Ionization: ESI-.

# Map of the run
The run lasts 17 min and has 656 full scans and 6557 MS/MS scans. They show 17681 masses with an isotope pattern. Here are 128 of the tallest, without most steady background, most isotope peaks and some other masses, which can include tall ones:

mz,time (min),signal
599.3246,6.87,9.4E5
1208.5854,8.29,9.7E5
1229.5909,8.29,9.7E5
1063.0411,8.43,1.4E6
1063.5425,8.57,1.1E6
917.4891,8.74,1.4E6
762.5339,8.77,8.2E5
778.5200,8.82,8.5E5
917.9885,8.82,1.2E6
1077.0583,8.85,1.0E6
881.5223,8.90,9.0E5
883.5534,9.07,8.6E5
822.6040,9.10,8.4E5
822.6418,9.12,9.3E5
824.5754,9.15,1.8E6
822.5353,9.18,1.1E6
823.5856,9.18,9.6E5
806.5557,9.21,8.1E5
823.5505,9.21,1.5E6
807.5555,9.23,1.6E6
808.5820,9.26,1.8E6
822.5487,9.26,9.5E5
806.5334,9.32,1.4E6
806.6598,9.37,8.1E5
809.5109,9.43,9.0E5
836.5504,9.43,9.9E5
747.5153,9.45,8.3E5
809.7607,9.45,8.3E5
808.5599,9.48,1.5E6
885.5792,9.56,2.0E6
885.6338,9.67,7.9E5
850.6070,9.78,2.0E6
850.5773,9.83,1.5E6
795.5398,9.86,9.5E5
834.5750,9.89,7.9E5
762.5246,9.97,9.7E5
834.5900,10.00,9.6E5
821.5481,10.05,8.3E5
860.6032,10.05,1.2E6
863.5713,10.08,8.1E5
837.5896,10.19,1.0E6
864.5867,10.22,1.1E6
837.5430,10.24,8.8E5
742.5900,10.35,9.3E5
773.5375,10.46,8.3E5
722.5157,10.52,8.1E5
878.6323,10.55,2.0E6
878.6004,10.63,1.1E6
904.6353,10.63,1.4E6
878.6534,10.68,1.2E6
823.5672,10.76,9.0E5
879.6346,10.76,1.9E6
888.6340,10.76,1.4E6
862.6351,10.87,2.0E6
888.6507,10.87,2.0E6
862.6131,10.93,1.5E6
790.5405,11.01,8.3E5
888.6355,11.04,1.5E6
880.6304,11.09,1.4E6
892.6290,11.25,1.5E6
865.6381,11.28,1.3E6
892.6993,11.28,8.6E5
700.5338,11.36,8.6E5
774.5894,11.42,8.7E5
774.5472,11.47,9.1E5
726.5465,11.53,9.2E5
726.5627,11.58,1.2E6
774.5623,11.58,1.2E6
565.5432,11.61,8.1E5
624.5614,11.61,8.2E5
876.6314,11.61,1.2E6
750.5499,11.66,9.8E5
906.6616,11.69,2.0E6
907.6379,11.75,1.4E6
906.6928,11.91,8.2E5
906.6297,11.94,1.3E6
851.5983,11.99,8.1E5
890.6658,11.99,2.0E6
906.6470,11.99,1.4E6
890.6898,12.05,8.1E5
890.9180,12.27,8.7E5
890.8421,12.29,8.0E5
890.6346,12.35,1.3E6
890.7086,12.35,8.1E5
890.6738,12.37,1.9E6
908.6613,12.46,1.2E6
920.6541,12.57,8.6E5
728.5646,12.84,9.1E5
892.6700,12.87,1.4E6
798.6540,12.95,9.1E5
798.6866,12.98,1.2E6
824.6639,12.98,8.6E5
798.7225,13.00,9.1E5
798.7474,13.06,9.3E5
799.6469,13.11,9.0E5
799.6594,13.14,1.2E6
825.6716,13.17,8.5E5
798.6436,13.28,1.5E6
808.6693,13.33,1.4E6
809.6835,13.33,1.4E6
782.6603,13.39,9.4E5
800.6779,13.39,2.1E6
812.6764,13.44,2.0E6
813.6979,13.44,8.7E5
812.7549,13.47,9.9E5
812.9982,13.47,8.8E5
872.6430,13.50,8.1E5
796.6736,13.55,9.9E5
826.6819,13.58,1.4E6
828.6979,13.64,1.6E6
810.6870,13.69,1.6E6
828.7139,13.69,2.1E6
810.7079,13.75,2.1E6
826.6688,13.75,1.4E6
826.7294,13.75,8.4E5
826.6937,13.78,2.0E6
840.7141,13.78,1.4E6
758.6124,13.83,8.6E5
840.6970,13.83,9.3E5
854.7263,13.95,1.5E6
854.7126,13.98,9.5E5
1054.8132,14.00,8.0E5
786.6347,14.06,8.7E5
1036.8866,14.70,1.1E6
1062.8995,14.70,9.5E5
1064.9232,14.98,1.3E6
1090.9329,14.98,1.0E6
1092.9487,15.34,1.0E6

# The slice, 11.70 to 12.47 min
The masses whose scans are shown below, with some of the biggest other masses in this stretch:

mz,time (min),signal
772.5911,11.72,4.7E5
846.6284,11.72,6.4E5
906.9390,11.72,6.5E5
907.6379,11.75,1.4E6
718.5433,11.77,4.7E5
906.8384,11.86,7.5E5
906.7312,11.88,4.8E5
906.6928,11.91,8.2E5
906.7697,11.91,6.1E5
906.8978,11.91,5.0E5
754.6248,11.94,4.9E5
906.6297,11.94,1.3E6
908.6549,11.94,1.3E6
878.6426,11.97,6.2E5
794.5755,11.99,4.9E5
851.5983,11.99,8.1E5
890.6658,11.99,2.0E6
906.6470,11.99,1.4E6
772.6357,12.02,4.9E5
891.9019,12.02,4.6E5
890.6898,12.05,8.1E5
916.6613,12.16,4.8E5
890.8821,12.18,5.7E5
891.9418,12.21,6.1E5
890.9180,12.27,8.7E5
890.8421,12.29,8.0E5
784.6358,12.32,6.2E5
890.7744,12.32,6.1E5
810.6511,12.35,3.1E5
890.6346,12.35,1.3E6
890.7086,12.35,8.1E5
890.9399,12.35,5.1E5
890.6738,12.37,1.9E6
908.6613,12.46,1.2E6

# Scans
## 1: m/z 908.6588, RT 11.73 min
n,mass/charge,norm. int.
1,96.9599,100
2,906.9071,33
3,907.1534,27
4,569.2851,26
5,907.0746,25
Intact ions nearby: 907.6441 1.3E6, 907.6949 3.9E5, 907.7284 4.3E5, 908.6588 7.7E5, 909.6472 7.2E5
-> Probably SHexCer 42:0;O3, C48H95NO12S, as [M-H]-. A better scan would help confirm this. The spectrum may be mixed.
Peak formulas, by exact mass: 96.9599 HO4S-

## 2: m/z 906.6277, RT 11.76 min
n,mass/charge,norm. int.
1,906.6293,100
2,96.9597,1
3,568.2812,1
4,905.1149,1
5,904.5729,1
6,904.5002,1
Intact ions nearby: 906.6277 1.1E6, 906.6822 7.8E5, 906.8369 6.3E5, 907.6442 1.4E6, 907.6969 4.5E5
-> Best ion formula, uncertain: C51H89NO10P-. The spectrum may be mixed.

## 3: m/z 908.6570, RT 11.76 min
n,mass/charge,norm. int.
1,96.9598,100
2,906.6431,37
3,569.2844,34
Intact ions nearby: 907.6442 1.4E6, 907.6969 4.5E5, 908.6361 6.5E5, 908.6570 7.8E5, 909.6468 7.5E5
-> Probably SHexCer 42:0;O3, C48H95NO12S, as [M-H]-. The spectrum may be mixed.
Peak formulas, by exact mass: 96.9598 HO4S-

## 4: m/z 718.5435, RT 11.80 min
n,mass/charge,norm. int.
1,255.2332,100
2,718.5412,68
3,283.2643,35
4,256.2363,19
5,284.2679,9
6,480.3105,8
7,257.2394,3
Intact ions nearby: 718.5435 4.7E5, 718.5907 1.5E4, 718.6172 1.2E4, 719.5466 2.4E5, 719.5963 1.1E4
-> phosphatidylethanolamine; PE 16:0_18:0; C39H78NO8P; [M-H]-. Branching and the place of the chain on the backbone are not determined.
Peak formulas, by exact mass: 718.5412 precursor; 480.3105 C23H47NO7P-; 283.2643 C18H35O2-; 255.2332 C16H31O2-

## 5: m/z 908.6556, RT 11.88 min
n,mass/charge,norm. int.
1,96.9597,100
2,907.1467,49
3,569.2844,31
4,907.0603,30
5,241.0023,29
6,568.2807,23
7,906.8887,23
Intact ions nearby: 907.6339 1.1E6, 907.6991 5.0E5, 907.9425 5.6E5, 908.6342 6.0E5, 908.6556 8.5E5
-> Tentatively the lipid SHexCer 42:0;O3 (C48H95NO12S, [M-H]-). The spectrum may be mixed.
Peak formulas, by exact mass: 568.2807 C25H46NO11S-; 241.0023 C6H9O8S-; 96.9597 HO4S-

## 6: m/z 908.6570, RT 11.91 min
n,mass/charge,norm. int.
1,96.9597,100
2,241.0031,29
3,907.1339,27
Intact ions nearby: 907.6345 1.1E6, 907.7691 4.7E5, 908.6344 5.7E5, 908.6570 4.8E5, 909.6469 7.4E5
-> Probably SHexCer 42:0;O3, C48H95NO12S, as [M-H]-. The spectrum may be mixed.
Peak formulas, by exact mass: 241.0031 C6H9O8S-; 96.9597 HO4S-

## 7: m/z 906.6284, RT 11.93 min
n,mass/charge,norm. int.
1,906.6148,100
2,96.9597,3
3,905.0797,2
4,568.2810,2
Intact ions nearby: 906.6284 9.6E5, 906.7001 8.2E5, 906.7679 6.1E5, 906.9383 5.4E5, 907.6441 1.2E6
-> Best ion formula, uncertain: C51H89NO10P-. The spectrum may be mixed.

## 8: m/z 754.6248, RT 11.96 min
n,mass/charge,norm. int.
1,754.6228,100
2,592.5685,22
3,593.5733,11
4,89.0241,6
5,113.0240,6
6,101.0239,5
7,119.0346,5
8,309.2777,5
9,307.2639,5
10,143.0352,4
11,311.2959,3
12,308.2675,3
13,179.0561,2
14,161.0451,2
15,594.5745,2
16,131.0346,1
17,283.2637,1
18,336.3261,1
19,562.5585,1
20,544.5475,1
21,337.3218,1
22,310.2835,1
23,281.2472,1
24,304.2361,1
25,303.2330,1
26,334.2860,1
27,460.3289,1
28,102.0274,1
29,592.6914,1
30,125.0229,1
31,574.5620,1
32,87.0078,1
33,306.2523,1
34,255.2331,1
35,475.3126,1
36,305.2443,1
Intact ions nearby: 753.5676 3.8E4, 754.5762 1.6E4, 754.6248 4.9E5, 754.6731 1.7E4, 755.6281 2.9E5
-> Likely formula C44H85NO8 ([M-H]-, ion C44H84NO8-). Likely class: Sphingolipids.
Peak formulas, by exact mass: 754.6228 precursor; 592.5685 C38H74NO3-; 562.5585 C37H72NO2-; 544.5475 C37H70NO-; 336.3261 C22H42NO-; 311.2959 C20H39O2-; 309.2777 C20H37O2-; 307.2639 C20H35O2-; 303.2330 C20H31O2-; 283.2637 C18H35O2-; 281.2472 C18H33O2-; 179.0561 C6H11O6-; 161.0451 C6H9O5-; 143.0352 C6H7O4-; 131.0346 C5H7O4-; 119.0346 C4H7O4-; 113.0240 C5H5O3-; 101.0239 C4H5O3-; 89.0241 C3H5O3-

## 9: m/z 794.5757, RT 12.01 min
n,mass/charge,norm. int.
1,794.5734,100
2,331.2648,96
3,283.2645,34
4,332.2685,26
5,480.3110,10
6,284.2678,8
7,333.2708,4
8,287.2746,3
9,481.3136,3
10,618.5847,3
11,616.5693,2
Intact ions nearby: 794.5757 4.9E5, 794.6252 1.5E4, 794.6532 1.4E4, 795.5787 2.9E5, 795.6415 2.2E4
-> [M-H]- of PE 18:0_22:4, C45H82NO8P (rule-based lipid annotation).
Peak formulas, by exact mass: 794.5734 precursor; 480.3110 C23H47NO7P-; 331.2648 C22H35O2-; 283.2645 C18H35O2-

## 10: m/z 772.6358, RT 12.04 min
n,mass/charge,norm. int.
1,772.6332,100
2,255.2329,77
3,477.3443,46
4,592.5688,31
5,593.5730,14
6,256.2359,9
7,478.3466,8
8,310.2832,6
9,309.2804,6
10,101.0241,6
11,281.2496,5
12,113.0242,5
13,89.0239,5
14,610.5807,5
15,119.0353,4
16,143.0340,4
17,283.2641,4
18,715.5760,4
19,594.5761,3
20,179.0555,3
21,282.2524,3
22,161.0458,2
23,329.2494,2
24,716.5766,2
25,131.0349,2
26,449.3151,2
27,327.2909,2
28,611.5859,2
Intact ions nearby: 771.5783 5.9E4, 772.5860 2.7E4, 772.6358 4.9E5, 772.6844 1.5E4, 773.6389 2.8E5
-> Best ion formula, uncertain: C44H86NO9-. This ion alone may not settle the call.
Peak formulas, by exact mass: 772.6332 precursor; 715.5760 C41H79O9-; 610.5807 C38H76NO4-; 592.5688 C38H74NO3-; 477.3443 C25H49O8-; 309.2804 C20H37O2-; 283.2641 C18H35O2-; 281.2496 C18H33O2-; 255.2329 C16H31O2-; 143.0340 C6H7O4-; 119.0353 C4H7O4-; 113.0242 C5H5O3-; 101.0241 C4H5O3-; 89.0239 C3H5O3-

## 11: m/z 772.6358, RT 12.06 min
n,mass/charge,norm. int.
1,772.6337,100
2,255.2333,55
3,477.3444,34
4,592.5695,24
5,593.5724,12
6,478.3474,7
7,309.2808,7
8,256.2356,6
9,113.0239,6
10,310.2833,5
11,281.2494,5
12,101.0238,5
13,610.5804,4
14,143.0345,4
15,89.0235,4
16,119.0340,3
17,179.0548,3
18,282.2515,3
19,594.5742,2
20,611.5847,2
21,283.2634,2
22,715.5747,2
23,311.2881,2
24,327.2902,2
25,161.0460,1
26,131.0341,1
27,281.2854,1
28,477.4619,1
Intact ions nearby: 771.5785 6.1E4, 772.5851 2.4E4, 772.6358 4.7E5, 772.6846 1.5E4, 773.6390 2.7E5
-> Mass differences fit C6H12O6 to 592.5695. No confident formula. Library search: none.

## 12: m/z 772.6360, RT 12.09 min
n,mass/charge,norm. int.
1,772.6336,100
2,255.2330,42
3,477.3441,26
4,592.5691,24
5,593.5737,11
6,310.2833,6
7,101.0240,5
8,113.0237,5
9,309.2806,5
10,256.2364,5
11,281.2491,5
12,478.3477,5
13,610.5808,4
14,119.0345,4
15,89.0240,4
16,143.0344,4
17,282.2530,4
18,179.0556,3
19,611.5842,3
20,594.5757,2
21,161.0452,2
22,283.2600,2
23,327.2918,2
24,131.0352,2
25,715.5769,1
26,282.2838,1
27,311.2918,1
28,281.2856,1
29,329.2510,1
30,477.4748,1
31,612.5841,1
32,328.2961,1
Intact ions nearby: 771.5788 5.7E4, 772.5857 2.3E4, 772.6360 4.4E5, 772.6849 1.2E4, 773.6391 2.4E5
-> Mass differences fit C6H10O5 to 610.5808, C6H12O6 to 592.5691. No confident formula. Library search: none.

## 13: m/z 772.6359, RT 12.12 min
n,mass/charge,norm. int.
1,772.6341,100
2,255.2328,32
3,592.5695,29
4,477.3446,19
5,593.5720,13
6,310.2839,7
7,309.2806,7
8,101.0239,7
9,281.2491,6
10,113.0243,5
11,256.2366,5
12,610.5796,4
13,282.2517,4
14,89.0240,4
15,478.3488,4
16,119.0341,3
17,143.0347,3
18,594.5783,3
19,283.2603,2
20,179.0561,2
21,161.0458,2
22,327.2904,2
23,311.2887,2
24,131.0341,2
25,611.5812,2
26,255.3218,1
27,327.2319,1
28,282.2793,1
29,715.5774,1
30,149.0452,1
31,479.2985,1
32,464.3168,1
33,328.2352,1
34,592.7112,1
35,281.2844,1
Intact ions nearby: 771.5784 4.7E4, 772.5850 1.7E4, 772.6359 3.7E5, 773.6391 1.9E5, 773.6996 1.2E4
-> Mass differences fit C6H10O5 to 610.5796, C6H12O6 to 592.5695. No confident formula. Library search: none.

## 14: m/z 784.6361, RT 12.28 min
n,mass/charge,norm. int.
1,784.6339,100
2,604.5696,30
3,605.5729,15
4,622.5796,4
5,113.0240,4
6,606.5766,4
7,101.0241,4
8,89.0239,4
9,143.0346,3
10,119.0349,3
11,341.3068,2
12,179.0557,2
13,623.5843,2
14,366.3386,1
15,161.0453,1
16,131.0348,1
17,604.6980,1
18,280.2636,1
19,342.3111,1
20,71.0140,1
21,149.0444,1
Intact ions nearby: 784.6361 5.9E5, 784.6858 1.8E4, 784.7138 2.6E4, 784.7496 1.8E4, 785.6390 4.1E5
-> Likely formula C45H87NO9 ([M-H]-, ion C45H86NO9-). Likely class: Fatty Acyls.
Peak formulas, by exact mass: 784.6339 precursor; 622.5796 C39H76NO4-; 604.5696 C39H74NO3-; 341.3068 C21H41O3-; 179.0557 C6H11O6-; 143.0346 C6H7O4-; 119.0349 C4H7O4-; 113.0240 C5H5O3-; 101.0241 C4H5O3-; 89.0239 C3H5O3-

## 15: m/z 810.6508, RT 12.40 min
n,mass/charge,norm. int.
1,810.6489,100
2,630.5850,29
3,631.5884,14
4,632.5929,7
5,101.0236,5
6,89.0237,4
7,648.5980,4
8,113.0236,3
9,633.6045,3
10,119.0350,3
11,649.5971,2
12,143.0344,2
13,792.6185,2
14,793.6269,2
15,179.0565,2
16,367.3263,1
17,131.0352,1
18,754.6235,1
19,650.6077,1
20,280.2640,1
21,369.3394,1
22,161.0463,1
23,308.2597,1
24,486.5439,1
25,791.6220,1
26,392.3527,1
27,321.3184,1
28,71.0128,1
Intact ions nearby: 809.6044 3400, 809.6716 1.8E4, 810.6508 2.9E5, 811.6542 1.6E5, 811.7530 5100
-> Probably HexCer 41:2;O3, C47H89NO9, as [M-H]-.
Peak formulas, by exact mass: 810.6489 precursor; 793.6269 C47H85O9-; 754.6235 C44H84NO8-; 650.6077 C41H80NO4-; 649.5971 C45H77O2-; 648.5980 C41H78NO4-; 630.5850 C41H76NO3-; 179.0565 C6H11O6-; 143.0344 C6H7O4-; 131.0352 C5H7O4-; 119.0350 C4H7O4-; 113.0236 C5H5O3-; 101.0236 C4H5O3-; 89.0237 C3H5O3-

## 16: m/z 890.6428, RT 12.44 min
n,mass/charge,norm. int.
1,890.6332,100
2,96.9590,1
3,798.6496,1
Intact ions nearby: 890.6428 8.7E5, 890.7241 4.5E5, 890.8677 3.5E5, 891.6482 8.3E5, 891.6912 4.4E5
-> Tentatively the lipid SHexCer 42:1;O2 (C48H93NO11S, [M-H]-). The spectrum may be mixed.
Peak formulas, by exact mass: 890.6332 precursor; 798.6496 C46H88NO9-; 96.9590 HO4S-

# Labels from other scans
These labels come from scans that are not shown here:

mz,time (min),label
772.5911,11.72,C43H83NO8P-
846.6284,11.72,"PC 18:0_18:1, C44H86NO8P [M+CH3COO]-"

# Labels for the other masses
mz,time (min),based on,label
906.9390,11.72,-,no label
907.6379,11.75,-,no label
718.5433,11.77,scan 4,"PE 16:0_18:0, C39H78NO8P [M-H]-"
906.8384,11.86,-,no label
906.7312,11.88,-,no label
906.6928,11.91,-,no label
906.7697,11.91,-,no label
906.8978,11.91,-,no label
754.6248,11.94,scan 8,probably C44H85NO8 [M-H]-
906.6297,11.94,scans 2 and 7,tentatively C51H89NO10P- (the spectrum may be mixed)
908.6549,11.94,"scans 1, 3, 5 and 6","likely SHexCer 42:0;O3, C48H95NO12S [M-H]- (the spectrum may be mixed)"
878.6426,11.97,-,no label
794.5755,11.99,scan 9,"PE 18:0_22:4, C45H82NO8P [M-H]-"
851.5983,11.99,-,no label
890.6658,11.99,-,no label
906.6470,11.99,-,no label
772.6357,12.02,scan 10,tentatively C44H86NO9-
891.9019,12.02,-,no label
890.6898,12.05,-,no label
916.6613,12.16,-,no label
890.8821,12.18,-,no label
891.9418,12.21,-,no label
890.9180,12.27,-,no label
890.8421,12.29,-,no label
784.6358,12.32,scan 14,probably C45H87NO9 [M-H]-
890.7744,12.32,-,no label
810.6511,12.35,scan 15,"likely HexCer 41:2;O3, C47H89NO9 [M-H]-"
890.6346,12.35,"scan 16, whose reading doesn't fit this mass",no label
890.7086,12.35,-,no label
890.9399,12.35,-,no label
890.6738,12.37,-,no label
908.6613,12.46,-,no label